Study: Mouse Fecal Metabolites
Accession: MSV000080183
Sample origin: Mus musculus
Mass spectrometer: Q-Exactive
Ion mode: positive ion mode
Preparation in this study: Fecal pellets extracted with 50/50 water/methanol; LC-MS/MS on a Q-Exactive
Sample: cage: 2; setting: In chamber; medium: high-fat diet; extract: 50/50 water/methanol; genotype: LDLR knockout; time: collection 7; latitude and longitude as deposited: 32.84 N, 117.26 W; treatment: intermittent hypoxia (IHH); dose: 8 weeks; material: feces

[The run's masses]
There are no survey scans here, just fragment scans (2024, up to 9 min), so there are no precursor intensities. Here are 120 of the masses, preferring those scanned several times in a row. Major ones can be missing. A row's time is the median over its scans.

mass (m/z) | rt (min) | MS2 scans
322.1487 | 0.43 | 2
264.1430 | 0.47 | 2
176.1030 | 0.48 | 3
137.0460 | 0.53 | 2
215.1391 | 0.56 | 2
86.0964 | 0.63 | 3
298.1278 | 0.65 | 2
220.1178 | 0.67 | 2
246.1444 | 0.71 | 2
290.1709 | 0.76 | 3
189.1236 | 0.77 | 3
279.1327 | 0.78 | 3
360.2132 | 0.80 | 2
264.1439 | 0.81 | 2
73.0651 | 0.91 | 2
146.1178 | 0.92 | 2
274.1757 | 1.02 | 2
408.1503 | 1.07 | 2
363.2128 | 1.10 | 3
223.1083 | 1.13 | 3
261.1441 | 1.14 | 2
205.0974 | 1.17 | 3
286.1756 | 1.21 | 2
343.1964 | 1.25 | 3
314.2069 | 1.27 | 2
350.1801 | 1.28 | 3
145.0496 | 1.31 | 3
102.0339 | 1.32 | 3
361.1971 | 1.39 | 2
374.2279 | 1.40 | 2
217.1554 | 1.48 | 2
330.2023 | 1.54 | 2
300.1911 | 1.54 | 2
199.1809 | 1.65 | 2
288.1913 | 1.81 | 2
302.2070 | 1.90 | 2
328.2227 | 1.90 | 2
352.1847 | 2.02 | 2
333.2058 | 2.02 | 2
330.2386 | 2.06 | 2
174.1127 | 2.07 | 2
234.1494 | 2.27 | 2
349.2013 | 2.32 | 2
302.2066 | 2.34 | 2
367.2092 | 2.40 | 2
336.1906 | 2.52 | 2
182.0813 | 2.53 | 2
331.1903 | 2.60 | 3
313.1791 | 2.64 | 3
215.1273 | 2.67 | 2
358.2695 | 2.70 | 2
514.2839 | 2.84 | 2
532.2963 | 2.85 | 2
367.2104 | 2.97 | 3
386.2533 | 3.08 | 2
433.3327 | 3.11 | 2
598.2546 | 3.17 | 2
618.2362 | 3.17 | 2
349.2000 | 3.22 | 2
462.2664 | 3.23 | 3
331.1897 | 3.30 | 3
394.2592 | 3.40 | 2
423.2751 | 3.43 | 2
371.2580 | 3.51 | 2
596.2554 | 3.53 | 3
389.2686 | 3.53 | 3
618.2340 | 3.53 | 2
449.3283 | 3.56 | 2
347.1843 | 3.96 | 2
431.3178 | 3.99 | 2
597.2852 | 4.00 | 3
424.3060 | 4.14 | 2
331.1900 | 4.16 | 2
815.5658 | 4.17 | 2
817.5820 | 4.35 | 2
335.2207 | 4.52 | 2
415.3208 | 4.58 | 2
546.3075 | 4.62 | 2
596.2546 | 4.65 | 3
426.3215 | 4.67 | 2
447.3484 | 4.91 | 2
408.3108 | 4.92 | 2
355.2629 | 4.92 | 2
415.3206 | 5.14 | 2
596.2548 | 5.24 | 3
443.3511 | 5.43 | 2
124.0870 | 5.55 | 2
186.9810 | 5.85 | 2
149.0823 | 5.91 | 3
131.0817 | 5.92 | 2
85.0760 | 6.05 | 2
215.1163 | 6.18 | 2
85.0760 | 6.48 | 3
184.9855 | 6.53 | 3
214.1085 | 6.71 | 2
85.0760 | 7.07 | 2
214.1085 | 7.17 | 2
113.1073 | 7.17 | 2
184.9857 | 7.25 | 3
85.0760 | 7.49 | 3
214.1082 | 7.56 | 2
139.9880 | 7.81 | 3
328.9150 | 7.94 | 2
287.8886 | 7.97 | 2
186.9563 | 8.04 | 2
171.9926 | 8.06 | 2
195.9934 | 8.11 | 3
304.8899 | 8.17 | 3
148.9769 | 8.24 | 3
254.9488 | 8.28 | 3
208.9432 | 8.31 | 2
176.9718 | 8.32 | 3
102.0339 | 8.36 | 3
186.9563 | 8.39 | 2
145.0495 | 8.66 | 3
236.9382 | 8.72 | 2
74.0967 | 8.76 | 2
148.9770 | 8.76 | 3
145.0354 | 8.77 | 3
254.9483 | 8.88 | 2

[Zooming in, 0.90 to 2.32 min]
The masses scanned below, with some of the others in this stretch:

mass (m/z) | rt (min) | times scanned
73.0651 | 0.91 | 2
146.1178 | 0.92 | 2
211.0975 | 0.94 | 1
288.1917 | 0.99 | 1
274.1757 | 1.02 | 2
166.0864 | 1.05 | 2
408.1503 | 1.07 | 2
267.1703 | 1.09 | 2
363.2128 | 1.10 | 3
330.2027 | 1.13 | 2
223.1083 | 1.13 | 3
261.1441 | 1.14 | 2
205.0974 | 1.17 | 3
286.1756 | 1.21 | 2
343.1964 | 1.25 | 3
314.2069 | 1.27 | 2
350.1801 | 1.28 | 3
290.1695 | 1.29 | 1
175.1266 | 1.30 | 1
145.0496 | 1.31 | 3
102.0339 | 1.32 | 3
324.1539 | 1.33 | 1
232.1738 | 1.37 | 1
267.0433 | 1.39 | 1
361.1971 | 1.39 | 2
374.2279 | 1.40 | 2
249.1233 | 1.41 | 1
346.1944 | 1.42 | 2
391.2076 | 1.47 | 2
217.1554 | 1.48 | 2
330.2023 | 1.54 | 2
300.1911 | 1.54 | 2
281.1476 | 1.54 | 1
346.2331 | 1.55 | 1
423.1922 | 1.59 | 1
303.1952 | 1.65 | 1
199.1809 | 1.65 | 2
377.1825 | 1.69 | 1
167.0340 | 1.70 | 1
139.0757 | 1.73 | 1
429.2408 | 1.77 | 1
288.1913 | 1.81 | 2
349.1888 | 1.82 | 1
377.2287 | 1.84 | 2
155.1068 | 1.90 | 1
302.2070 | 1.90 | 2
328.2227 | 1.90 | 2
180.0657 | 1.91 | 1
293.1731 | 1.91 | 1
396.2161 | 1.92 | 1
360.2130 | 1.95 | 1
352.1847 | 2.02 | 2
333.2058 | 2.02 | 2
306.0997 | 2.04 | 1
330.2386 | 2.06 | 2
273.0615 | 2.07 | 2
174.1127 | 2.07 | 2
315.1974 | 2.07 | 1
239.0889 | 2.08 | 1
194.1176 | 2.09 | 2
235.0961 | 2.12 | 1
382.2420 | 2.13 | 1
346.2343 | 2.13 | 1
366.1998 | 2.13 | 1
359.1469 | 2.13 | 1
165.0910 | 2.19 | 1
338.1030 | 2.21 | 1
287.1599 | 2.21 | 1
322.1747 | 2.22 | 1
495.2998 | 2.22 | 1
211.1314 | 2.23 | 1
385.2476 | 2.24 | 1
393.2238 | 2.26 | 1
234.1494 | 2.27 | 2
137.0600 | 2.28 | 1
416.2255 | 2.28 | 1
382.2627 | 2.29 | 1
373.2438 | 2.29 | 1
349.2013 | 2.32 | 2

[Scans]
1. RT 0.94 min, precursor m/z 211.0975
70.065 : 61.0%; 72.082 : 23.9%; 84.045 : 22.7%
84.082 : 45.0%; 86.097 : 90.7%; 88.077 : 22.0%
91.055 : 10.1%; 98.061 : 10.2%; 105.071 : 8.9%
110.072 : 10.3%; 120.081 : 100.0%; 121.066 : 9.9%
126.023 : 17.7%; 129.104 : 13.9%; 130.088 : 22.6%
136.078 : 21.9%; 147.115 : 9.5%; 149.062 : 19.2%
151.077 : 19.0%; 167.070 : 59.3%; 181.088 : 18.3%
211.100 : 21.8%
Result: Losses from the precursor: CH2O to 181.088, C2H4O2 to 151.077. Fragments with one fitting formula: 121.066 C8H9O+, 120.081 C8H10N+, 105.071 C8H9+, 91.055 C7H7+, 88.077 C4H10NO+, 72.082 C4H10N+, 70.065 C4H8N+.

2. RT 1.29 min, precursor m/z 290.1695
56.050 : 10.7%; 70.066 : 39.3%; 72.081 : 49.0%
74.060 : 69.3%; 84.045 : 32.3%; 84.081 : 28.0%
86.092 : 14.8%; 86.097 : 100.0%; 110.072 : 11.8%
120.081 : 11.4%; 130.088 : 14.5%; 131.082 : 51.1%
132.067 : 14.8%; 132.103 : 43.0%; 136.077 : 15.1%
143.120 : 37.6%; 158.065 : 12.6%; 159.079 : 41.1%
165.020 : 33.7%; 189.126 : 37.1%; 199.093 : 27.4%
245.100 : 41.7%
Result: Ion formula probably C12H24N3O5+. Estimated probability 0.57.
Annotated peaks:
  m/z 132.067 C5H10NO3+
  m/z 131.082 C5H11N2O2+
  m/z 130.088 C6H12NO2+
  m/z 120.081 C8H10N+
  m/z 110.072 C5H8N3+
  m/z 86.097 C5H12N+
  m/z 84.081 C5H10N+
  m/z 84.045 C4H6NO+
  m/z 74.060 C3H8NO+
  m/z 72.081 C4H10N+
  m/z 70.066 C4H8N+
  m/z 56.050 C3H6N+
Structure candidates for C12H23N3O5 [M+H]+, most likely first:
  Thr-Gly-Ile, CCC(C)C(NC(=O)CNC(=O)C(N)C(C)O)C(=O)O (19%)
  Thr-Ala-Val, CC(NC(=O)C(N)C(C)O)C(=O)NC(C(=O)O)C(C)C (8%)
  Thr-Gly-Leu, CC(C)CC(NC(=O)CNC(=O)C(N)C(C)O)C(=O)O (5%)
  none of these (68%)

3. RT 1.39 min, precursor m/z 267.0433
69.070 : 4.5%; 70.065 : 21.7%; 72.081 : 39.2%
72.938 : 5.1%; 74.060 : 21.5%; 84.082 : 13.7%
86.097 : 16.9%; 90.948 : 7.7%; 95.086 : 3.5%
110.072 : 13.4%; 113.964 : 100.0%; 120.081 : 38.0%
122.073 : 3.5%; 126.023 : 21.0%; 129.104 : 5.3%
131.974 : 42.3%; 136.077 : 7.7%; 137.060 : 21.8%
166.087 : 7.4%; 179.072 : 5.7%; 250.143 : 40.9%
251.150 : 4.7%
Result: Reads as iron adduct ion (FeC10H15N2O3+). Estimated probability 0.51.

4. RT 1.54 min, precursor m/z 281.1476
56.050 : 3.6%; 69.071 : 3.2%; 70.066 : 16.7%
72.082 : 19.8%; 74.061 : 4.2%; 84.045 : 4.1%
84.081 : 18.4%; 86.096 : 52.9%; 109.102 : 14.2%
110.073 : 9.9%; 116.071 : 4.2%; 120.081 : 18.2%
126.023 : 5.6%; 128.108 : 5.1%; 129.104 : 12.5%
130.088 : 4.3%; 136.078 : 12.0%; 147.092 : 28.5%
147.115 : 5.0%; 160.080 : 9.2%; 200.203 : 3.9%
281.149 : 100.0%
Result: Ion C14H21N2O4+, likely [M+H]+ of C14H20N2O4; structure open. Estimated probability 0.90.
Annotated peaks:
  m/z 281.149 C14H21N2O4+ precursor
  m/z 147.092 C9H11N2+
  m/z 128.108 C7H14NO+
  m/z 120.081 C8H10N+
  m/z 116.071 C5H10NO2+
  m/z 109.102 C8H13+
  m/z 86.096 C5H12N+
  m/z 84.081 C5H10N+
  m/z 84.045 C4H6NO+
  m/z 74.061 C3H8NO+
  m/z 72.082 C4H10N+
  m/z 70.066 C4H8N+
  m/z 69.071 C5H9+
  m/z 56.050 C3H6N+

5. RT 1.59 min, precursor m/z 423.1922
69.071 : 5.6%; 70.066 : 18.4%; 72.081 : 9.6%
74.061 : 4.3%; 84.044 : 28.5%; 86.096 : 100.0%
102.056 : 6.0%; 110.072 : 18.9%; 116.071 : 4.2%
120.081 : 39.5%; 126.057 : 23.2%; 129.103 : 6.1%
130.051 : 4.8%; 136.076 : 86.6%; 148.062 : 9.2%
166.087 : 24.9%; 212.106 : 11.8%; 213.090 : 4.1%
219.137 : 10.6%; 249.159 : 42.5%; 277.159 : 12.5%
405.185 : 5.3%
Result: Tentative formulas, best first: C24H27N2O5+, score 0.74. The first would be C24H26N2O5 as [M+H]+. Under C24H27N2O5+: fragment formulas: 277.159 C20H21O+, 249.159 C14H21N2O2+, 219.137 C14H19O2+, 213.090 C14H13O2+, 212.106 C14H14NO+, 166.087 C9H12NO2+, 148.062 C5H10NO4+, 136.076 C8H10NO+, 129.103 C6H13N2O+, 120.081 C8H10N+, 116.071 C5H10NO2+, 102.056 C4H8NO2+, 86.096 C5H12N+, 84.044 C4H6NO+, 74.061 C3H8NO+, 72.081 C4H10N+, 70.066 C4H8N+, 69.071 C5H9+.

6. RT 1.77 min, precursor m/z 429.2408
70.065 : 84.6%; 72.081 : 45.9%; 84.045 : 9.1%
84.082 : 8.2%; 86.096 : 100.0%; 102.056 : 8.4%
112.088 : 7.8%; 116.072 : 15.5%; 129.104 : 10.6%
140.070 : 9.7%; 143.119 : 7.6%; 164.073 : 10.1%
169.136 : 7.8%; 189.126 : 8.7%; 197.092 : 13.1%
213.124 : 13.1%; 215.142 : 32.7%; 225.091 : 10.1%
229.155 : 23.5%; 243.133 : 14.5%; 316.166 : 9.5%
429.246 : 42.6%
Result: Fragments with one fitting formula: 102.056 C4H8NO2+, 86.096 C5H12N+, 84.082 C5H10N+, 84.045 C4H6NO+, 72.081 C4H10N+, 70.065 C4H8N+. Tentative formulas, best first: C21H37N2O5S+, score 0.15.

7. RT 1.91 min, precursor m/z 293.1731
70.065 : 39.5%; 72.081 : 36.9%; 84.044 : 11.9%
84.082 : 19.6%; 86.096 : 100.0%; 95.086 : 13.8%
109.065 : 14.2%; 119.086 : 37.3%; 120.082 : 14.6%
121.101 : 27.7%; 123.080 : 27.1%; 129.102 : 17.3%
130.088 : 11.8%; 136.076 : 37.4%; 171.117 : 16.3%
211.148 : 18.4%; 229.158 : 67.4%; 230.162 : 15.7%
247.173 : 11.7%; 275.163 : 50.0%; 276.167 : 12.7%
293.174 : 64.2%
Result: Losses from the precursor: H2O to 275.163, CH2O2 + H2O to 229.158. Fragments with one fitting formula: 171.117 C13H15+, 121.101 C9H13+, 119.086 C9H11+, 95.086 C7H11+, 86.096 C5H12N+, 84.082 C5H10N+, 84.044 C4H6NO+, 72.081 C4H10N+, 70.065 C4H8N+.

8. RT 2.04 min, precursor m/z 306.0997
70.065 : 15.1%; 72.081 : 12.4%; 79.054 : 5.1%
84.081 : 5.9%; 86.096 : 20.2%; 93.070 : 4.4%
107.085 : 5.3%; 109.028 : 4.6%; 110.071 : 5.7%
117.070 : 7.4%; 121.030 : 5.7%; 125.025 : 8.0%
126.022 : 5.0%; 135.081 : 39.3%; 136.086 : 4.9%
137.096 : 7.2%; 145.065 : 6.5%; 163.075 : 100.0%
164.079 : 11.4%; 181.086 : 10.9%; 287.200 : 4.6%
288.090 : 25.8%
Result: Ion C12H20NO6S+, likely [M+H]+ of C12H19NO6S; structure open. Estimated probability 0.77.
Annotated peaks:
  m/z 288.090 C12H18NO5S+
  m/z 181.086 C10H13O3+
  m/z 163.075 C10H11O2+
  m/z 145.065 C10H9O+
  m/z 137.096 C9H13O+
  m/z 135.081 C9H11O+
  m/z 126.022 C2H8NO3S+
  m/z 121.030 C7H5O2+
  m/z 117.070 C9H9+
  m/z 109.028 C6H5O2+
  m/z 107.085 C8H11+
  m/z 93.070 C7H9+
  m/z 86.096 C5H12N+
  m/z 84.081 C5H10N+
  m/z 79.054 C6H7+
  m/z 72.081 C4H10N+
  m/z 70.065 C4H8N+

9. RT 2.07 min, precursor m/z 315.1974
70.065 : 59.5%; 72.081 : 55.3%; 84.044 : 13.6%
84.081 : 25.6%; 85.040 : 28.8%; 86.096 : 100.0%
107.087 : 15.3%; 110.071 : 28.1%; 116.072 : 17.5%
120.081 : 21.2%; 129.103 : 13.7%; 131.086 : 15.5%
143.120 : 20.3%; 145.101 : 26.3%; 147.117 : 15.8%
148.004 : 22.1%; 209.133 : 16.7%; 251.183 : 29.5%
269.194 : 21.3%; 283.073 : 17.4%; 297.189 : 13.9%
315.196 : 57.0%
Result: Losses from the precursor: H2O to 297.189, CH2O2 to 269.194, CH2O2 + H2O to 251.183. Fragments with one fitting formula: 147.117 C11H15+, 145.101 C11H13+, 131.086 C10H11+, 120.081 C8H10N+, 107.087 C8H11+, 86.096 C5H12N+, 85.040 C3H5N2O+, 84.081 C5H10N+, 84.044 C4H6NO+, 72.081 C4H10N+, 70.065 C4H8N+.

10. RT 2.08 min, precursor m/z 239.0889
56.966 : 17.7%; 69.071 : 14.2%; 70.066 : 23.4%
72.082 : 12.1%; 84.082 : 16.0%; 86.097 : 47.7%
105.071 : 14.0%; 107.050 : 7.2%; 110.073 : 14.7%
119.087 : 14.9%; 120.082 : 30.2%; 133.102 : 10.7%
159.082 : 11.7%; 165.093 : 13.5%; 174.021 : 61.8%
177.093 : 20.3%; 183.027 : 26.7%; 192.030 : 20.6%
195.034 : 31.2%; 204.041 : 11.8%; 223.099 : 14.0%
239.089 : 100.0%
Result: Losses from the precursor: C4H8 to 183.027. Fragments with one fitting formula: 86.097 C5H12N+, 69.071 C5H9+.

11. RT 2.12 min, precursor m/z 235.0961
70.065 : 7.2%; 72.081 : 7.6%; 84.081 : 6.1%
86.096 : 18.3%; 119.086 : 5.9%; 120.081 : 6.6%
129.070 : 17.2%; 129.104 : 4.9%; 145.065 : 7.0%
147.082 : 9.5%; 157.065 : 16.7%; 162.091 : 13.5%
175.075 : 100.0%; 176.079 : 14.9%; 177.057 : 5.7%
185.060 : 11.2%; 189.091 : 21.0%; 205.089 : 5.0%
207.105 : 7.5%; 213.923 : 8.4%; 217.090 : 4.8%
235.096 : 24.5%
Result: Losses from the precursor: CH2O2 to 189.091, C2H4O2 to 175.075. Fragments with one fitting formula: 129.070 C10H9+, 119.086 C9H11+, 86.096 C5H12N+, 84.081 C5H10N+, 72.081 C4H10N+, 70.065 C4H8N+.

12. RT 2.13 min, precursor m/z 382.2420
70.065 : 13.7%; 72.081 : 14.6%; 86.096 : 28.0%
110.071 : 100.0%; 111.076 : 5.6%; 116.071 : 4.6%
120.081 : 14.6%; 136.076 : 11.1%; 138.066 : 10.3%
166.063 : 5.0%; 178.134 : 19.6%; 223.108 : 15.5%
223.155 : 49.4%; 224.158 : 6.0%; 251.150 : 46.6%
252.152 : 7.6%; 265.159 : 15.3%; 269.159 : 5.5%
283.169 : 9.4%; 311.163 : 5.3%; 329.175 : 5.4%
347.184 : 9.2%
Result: [M+H]+ of C18H31N5O4; a weak lead is CCC(C)C(NC(=O)C(Cc1cnc[nH]1)NC(=O)C(N)CC(C)C)C(=O)O or something close to it. Estimated probability 0.51.
Annotated peaks:
  m/z 269.159 C12H21N4O3+
  m/z 251.150 C12H19N4O2+
  m/z 223.155 C11H19N4O+
  m/z 223.108 C11H15N2O3+
  m/z 178.134 C10H16N3+
  m/z 138.066 C6H8N3O+
  m/z 136.076 C8H10NO+
  m/z 120.081 C8H10N+
  m/z 116.071 C5H10NO2+
  m/z 110.071 C5H8N3+
  m/z 86.096 C5H12N+
  m/z 72.081 C4H10N+
  m/z 70.065 C4H8N+

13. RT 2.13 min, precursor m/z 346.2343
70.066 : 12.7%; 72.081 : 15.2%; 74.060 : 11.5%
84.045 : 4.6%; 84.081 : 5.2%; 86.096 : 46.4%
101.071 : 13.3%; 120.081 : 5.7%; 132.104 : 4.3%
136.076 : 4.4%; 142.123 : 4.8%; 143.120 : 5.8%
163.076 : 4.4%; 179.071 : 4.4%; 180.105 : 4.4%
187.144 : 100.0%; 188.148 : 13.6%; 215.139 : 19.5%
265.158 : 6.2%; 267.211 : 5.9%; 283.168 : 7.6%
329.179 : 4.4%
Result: Ion C16H32N3O5+, likely [M+H]+ of C16H31N3O5; structure open. Estimated probability 0.97.
Annotated peaks:
  m/z 215.139 C10H19N2O3+
  m/z 187.144 C9H19N2O2+
  m/z 179.071 C10H11O3+
  m/z 163.076 C10H11O2+
  m/z 142.123 C8H16NO+
  m/z 136.076 C8H10NO+
  m/z 120.081 C8H10N+
  m/z 101.071 C4H9N2O+
  m/z 86.096 C5H12N+
  m/z 84.081 C5H10N+
  m/z 84.045 C4H6NO+
  m/z 74.060 C3H8NO+
  m/z 72.081 C4H10N+
  m/z 70.066 C4H8N+
Structure candidates for C16H31N3O5 [M+H]+, most likely first:
  Thr-Ile-Ile, CCC(C)C(NC(=O)C(NC(=O)C(N)C(C)O)C(C)CC)C(=O)O (18%)
  Thr-Leu-Ile, CCC(C)C(NC(=O)C(CC(C)C)NC(=O)C(N)C(C)O)C(=O)O (5%)
  Thr-Ile-Leu, CCC(C)C(NC(=O)C(N)C(C)O)C(=O)NC(CC(C)C)C(=O)O (4%)
  none of these (73%)

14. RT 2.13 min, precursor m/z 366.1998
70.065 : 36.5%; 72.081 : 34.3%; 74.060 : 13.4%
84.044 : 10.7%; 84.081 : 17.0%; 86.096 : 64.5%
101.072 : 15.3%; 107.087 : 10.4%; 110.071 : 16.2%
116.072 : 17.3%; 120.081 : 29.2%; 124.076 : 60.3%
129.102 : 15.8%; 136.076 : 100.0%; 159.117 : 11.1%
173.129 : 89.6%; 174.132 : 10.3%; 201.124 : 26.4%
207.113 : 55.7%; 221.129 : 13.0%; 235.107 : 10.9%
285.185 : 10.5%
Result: [M+H]+ of C18H27N3O5; a weak lead is Ala-Tyr-Ile, CCC(C)C(NC(=O)C(Cc1ccc(O)cc1)NC(=O)C(C)N)C(=O)O or something close to it. Estimated probability 0.51.
Annotated peaks:
  m/z 235.107 C12H15N2O3+
  m/z 221.129 C12H17N2O2+
  m/z 207.113 C11H15N2O2+
  m/z 201.124 C9H17N2O3+
  m/z 173.129 C8H17N2O2+
  m/z 159.117 C12H15+
  m/z 136.076 C8H10NO+
  m/z 129.102 C6H13N2O+
  m/z 124.076 C7H10NO+
  m/z 120.081 C8H10N+
  m/z 110.071 C5H8N3+
  m/z 107.087 C8H11+
  m/z 101.072 C4H9N2O+
  m/z 86.096 C5H12N+
  m/z 84.081 C5H10N+
  m/z 84.044 C4H6NO+
  m/z 74.060 C3H8NO+
  m/z 72.081 C4H10N+
  m/z 70.065 C4H8N+

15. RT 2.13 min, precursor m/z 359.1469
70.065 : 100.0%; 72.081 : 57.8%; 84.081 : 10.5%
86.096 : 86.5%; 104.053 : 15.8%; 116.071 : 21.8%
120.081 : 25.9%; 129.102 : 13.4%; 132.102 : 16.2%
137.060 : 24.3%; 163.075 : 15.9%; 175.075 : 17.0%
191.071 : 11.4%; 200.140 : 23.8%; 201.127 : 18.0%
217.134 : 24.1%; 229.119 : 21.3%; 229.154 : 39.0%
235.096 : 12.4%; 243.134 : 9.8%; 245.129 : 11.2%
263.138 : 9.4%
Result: Fragments with one fitting formula: 120.081 C8H10N+, 116.071 C5H10NO2+, 86.096 C5H12N+, 84.081 C5H10N+, 72.081 C4H10N+, 70.065 C4H8N+.

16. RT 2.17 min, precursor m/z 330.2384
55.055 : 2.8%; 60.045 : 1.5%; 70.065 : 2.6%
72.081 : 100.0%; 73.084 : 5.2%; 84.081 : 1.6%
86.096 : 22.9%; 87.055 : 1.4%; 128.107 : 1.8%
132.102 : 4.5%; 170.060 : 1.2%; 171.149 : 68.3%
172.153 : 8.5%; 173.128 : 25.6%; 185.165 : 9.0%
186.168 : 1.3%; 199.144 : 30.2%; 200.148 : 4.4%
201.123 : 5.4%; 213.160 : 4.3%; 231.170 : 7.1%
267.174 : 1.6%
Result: Ion C16H32N3O4+, likely [M+H]+ of C16H31N3O4; structure open. Estimated probability 0.97.
Annotated peaks:
  m/z 231.170 C11H23N2O3+
  m/z 213.160 C11H21N2O2+
  m/z 201.123 C9H17N2O3+
  m/z 199.144 C10H19N2O2+
  m/z 185.165 C10H21N2O+
  m/z 173.128 C8H17N2O2+
  m/z 171.149 C9H19N2O+
  m/z 132.102 C6H14NO2+
  m/z 86.096 C5H12N+
  m/z 72.081 C4H10N+
Structure candidates for C16H31N3O4 [M+H]+, most likely first:
  Val-Val-Leu, CC(C)CC(NC(=O)C(NC(=O)C(N)C(C)C)C(C)C)C(=O)O (29%)
  Val-Val-Ile, CCC(C)C(NC(=O)C(NC(=O)C(N)C(C)C)C(C)C)C(=O)O (18%)
  none of these (53%)

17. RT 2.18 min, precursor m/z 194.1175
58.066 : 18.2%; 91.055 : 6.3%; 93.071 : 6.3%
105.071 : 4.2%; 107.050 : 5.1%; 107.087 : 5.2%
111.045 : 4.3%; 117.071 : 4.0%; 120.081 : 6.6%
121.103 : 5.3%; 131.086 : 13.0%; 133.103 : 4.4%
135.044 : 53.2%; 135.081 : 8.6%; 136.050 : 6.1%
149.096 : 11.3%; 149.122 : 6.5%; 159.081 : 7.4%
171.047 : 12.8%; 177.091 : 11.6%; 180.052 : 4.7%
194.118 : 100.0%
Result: Ion C11H16NO2+, likely [M+H]+ of C11H15NO2; structure open. Estimated probability 0.82.
Annotated peaks:
  m/z 194.118 C11H16NO2+ precursor
  m/z 177.091 C11H13O2+
  m/z 159.081 C11H11O+
  m/z 149.096 C10H13O+
  m/z 135.081 C9H11O+
  m/z 135.044 C8H7O2+
  m/z 131.086 C10H11+
  m/z 120.081 C8H10N+
  m/z 111.045 C6H7O2+
  m/z 107.087 C8H11+
  m/z 107.050 C7H7O+
  m/z 105.071 C8H9+
  m/z 93.071 C7H9+
  m/z 91.055 C7H7+
  m/z 58.066 C3H8N+

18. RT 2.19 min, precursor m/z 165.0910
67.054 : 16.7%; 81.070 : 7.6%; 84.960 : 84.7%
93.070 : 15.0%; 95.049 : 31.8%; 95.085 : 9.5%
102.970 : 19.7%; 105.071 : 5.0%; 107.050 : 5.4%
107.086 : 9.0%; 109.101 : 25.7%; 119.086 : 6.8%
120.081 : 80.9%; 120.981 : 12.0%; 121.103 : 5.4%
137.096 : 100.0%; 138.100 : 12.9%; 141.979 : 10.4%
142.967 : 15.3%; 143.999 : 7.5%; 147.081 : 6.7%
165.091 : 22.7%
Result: Losses from the precursor: CO to 137.096. Fragments with one fitting formula: 120.081 C8H10N+, 119.086 C9H11+, 109.101 C8H13+, 107.086 C8H11+, 107.050 C7H7O+, 105.071 C8H9+, 95.085 C7H11+, 93.070 C7H9+, 81.070 C6H9+, 67.054 C5H7+.

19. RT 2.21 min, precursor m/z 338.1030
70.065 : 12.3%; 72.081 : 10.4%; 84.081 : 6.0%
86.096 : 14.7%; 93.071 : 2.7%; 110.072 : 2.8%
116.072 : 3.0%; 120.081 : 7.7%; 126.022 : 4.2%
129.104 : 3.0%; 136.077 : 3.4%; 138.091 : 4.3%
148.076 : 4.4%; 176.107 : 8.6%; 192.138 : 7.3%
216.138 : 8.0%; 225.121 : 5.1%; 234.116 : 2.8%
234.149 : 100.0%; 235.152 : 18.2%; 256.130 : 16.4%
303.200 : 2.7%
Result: Fragments with one fitting formula: 120.081 C8H10N+, 86.096 C5H12N+, 84.081 C5H10N+, 72.081 C4H10N+, 70.065 C4H8N+.

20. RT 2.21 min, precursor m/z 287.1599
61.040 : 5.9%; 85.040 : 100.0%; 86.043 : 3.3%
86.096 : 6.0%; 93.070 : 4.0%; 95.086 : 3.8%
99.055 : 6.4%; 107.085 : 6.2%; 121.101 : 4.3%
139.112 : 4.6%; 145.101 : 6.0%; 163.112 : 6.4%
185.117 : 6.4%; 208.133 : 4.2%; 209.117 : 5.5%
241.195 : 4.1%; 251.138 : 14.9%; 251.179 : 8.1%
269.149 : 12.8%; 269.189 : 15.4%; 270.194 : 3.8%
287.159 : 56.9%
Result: Ion formula probably C13H23N2O5+. Estimated probability 0.72.
Annotated peaks:
  m/z 287.159 C13H23N2O5+ precursor
  m/z 269.149 C13H21N2O4+
  m/z 251.138 C13H19N2O3+
  m/z 209.117 C12H17O3+
  m/z 208.133 C12H18NO2+
  m/z 185.117 C10H17O3+
  m/z 163.112 C11H15O+
  m/z 145.101 C11H13+
  m/z 139.112 C9H15O+
  m/z 121.101 C9H13+
  m/z 107.085 C8H11+
  m/z 99.055 C4H7N2O+
  m/z 93.070 C7H9+
  m/z 86.096 C5H12N+
  m/z 85.040 C3H5N2O+

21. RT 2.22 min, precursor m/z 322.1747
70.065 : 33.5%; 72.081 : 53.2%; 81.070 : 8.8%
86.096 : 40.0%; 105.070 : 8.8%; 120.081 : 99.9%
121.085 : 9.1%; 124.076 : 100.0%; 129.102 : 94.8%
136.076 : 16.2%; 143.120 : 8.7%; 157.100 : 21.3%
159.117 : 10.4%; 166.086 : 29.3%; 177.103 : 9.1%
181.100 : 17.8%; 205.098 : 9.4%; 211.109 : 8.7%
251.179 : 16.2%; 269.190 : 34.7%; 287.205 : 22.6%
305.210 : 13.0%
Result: Ion C16H24N3O4+, likely [M+H]+ of C16H23N3O4; structure open. This scan alone may not settle the call. Estimated probability 0.83.
Annotated peaks:
  m/z 211.109 C10H15N2O3+
  m/z 205.098 C11H13N2O2+
  m/z 181.100 C14H13+
  m/z 177.103 C10H13N2O+
  m/z 166.086 C9H12NO2+
  m/z 159.117 C12H15+
  m/z 157.100 C12H13+
  m/z 136.076 C8H10NO+
  m/z 129.102 C6H13N2O+
  m/z 124.076 C7H10NO+
  m/z 120.081 C8H10N+
  m/z 105.070 C8H9+
  m/z 86.096 C5H12N+
  m/z 81.070 C6H9+
  m/z 72.081 C4H10N+
  m/z 70.065 C4H8N+

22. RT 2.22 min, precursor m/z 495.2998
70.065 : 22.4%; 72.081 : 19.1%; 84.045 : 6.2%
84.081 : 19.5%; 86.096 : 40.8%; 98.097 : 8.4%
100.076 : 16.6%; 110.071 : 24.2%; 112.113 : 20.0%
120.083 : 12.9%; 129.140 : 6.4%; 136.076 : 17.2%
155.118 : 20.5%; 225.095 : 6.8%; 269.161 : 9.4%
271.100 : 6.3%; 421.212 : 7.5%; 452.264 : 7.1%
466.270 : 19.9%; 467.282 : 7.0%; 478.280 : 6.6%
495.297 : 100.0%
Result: Ion C28H39N4O4+, likely [M+H]+ of C28H38N4O4; structure open. Estimated probability 0.78.
Annotated peaks:
  m/z 495.297 C28H39N4O4+ precursor
  m/z 466.270 C27H36N3O4+
  m/z 421.212 C25H29N2O4+
  m/z 269.161 C12H21N4O3+
  m/z 155.118 C8H15N2O+
  m/z 136.076 C8H10NO+
  m/z 110.071 C5H8N3+
  m/z 100.076 C5H10NO+
  m/z 98.097 C6H12N+
  m/z 86.096 C5H12N+
  m/z 84.081 C5H10N+
  m/z 84.045 C4H6NO+
  m/z 72.081 C4H10N+
  m/z 70.065 C4H8N+
Structure candidates for C28H38N4O4 [M+H]+, most likely first:
  O=C1CC2NCCCNCCCCN(CCCN1)C(=O)CCc1ccc(O)c(c1)Oc1ccc2cc1 (in silico) (17%)
  none of these (83%)

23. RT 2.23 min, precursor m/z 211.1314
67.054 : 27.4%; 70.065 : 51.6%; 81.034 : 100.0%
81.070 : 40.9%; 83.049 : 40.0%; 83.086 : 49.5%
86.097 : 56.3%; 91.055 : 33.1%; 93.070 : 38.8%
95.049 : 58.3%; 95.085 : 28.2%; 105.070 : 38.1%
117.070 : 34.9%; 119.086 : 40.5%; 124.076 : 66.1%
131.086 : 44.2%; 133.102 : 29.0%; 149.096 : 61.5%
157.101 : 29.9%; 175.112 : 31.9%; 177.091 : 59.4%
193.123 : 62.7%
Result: Fragments with one fitting formula: 133.102 C10H13+, 119.086 C9H11+, 105.070 C8H9+, 95.085 C7H11+, 93.070 C7H9+, 86.097 C5H12N+, 83.086 C6H11+, 81.070 C6H9+, 67.054 C5H7+.

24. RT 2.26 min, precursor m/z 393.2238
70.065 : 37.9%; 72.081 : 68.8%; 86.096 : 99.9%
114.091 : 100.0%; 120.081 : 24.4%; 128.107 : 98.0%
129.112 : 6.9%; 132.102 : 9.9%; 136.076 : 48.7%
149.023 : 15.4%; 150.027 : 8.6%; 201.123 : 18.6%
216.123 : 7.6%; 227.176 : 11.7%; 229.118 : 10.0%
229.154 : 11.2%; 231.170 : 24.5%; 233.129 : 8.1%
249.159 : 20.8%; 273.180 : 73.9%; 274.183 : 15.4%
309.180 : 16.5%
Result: Ion C17H33N2O8+, likely [M+H]+ of C17H32N2O8; structure open. Estimated probability 0.82. Class: Carboxylic acids and derivatives.
Annotated peaks:
  m/z 309.180 C16H25N2O4+
  m/z 273.180 C13H25N2O4+
  m/z 249.159 C14H21N2O2+
  m/z 231.170 C11H23N2O3+
  m/z 229.154 C11H21N2O3+
  m/z 229.118 C10H17N2O4+
  m/z 227.176 C12H23N2O2+
  m/z 216.123 C10H18NO4+
  m/z 201.123 C9H17N2O3+
  m/z 149.023 C8H5O3+
  m/z 136.076 C8H10NO+
  m/z 132.102 C6H14NO2+
  m/z 128.107 C7H14NO+
  m/z 120.081 C8H10N+
  m/z 114.091 C6H12NO+
  m/z 86.096 C5H12N+
  m/z 72.081 C4H10N+
  m/z 70.065 C4H8N+

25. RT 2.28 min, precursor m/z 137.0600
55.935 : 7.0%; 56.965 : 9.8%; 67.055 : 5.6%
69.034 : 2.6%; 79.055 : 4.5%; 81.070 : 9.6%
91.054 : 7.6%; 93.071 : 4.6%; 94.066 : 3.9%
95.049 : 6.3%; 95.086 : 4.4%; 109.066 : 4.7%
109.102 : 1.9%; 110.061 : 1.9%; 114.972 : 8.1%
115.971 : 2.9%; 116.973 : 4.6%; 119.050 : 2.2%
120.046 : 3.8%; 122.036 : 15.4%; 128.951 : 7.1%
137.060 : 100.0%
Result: Composition C8H9O2+; not identified further. Possibly formed in the source.

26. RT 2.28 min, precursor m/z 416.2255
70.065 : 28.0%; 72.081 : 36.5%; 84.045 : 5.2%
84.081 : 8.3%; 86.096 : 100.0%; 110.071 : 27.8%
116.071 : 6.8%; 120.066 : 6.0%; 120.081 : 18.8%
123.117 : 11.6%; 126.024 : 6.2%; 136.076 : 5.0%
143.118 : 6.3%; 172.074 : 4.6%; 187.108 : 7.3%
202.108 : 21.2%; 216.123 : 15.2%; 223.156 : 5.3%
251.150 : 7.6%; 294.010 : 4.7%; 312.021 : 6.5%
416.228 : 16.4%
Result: Ion formula probably C21H30N5O4+. This scan alone may not settle the call. Estimated probability 0.58.
Annotated peaks:
  m/z 416.228 C21H30N5O4+ precursor
  m/z 251.150 C12H19N4O2+
  m/z 223.156 C11H19N4O+
  m/z 187.108 C8H15N2O3+
  m/z 143.118 C7H15N2O+
  m/z 136.076 C8H10NO+
  m/z 123.117 C9H15+
  m/z 120.081 C8H10N+
  m/z 120.066 C4H10NO3+
  m/z 116.071 C5H10NO2+
  m/z 110.071 C5H8N3+
  m/z 86.096 C5H12N+
  m/z 84.081 C5H10N+
  m/z 84.045 C4H6NO+
  m/z 72.081 C4H10N+
  m/z 70.065 C4H8N+

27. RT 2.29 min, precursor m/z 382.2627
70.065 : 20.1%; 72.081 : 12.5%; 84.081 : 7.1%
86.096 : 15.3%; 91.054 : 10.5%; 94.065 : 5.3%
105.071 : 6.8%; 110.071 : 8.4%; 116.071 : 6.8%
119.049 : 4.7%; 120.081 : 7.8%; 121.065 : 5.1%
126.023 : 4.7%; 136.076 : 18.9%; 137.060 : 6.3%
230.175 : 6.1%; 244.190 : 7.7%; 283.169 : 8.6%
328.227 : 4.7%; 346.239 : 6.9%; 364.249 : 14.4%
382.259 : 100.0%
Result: Ion formula probably C21H36NO5+. Estimated probability 0.63.
Annotated peaks:
  m/z 382.259 C21H36NO5+ precursor
  m/z 364.249 C21H34NO4+
  m/z 346.239 C21H32NO3+
  m/z 328.227 C21H30NO2+
  m/z 283.169 C19H23O2+
  m/z 244.190 C13H26NO3+
  m/z 230.175 C12H24NO3+
  m/z 137.060 C8H9O2+
  m/z 136.076 C8H10NO+
  m/z 121.065 C8H9O+
  m/z 120.081 C8H10N+
  m/z 119.049 C8H7O+
  m/z 116.071 C5H10NO2+
  m/z 105.071 C8H9+
  m/z 94.065 C6H8N+
  m/z 91.054 C7H7+
  m/z 86.096 C5H12N+
  m/z 84.081 C5H10N+
  m/z 72.081 C4H10N+
  m/z 70.065 C4H8N+

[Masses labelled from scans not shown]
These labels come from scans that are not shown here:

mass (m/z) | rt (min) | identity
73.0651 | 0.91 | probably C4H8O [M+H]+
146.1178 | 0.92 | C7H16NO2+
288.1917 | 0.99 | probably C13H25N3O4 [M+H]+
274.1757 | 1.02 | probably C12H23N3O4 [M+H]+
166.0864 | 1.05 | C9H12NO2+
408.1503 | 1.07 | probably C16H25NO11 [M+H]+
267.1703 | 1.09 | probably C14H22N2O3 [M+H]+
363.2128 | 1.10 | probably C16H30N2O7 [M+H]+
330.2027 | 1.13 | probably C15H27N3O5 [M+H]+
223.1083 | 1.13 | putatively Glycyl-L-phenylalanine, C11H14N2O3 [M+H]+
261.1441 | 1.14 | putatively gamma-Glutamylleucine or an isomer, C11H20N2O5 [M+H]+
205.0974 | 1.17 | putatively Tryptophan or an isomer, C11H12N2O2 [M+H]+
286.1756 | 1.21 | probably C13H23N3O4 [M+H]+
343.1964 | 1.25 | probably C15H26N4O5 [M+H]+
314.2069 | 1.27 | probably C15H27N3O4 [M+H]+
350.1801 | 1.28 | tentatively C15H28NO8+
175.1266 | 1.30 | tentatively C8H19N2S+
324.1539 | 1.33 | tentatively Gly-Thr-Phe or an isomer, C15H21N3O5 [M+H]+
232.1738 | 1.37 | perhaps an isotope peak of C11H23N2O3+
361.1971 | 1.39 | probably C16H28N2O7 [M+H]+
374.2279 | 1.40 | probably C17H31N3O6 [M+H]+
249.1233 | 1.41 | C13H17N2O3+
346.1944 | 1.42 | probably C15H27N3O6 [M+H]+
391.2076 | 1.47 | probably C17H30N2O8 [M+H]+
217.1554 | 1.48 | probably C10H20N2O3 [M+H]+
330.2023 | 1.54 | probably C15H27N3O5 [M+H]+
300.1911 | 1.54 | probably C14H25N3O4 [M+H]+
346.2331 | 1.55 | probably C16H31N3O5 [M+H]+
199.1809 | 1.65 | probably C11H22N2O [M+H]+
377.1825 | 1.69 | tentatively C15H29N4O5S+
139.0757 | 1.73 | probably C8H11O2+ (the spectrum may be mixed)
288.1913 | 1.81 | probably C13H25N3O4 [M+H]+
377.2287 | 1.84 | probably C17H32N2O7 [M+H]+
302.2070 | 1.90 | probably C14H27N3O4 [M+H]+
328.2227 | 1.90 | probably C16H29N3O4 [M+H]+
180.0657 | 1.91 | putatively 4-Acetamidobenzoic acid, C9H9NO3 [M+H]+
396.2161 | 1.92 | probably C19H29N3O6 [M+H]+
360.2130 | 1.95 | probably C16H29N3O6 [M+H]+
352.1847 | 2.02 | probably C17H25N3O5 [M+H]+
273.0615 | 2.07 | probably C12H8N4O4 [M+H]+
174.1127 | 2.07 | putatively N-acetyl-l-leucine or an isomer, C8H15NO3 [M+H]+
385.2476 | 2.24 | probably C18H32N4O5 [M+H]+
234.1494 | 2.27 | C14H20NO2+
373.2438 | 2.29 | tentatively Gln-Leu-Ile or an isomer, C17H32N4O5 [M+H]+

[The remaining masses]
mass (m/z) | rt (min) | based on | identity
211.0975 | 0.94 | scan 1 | unassigned
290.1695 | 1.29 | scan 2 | tentatively C12H24N3O5+
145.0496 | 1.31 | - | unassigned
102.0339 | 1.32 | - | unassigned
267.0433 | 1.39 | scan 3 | probably an iron adduct ion
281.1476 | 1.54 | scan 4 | probably C14H20N2O4 [M+H]+
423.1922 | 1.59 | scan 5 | unassigned
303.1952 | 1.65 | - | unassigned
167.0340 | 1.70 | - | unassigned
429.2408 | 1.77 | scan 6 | unassigned
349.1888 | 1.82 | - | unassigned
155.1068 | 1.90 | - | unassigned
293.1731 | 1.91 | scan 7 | unassigned
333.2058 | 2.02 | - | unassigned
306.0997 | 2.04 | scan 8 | probably C12H19NO6S [M+H]+
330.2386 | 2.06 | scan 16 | probably C16H31N3O4 [M+H]+
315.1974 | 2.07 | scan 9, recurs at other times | unassigned (perhaps background, or a peak's tail)
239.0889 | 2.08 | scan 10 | unassigned
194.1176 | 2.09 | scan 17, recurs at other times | probably C11H15NO2 [M+H]+ (perhaps background, or a peak's tail)
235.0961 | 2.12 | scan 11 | unassigned
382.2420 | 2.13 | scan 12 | tentatively CCC(C)C(NC(=O)C(Cc1cnc[nH]1)NC(=O)C(N)CC(C)C)C(=O)O or an isomer, C18H31N5O4 [M+H]+
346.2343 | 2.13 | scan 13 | probably C16H31N3O5 [M+H]+
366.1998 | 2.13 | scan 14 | tentatively Ala-Tyr-Ile or an isomer, C18H27N3O5 [M+H]+
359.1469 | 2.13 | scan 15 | unassigned
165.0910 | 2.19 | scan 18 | unassigned
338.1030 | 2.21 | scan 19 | unassigned
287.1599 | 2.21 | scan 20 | tentatively C13H23N2O5+
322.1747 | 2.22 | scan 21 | probably C16H23N3O4 [M+H]+
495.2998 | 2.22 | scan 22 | probably C28H38N4O4 [M+H]+
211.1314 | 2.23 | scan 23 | unassigned
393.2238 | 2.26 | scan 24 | probably C17H32N2O8 [M+H]+
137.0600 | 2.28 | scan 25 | probably C8H9O2+
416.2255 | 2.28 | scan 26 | tentatively C21H30N5O4+
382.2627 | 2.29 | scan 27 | tentatively C21H36NO5+
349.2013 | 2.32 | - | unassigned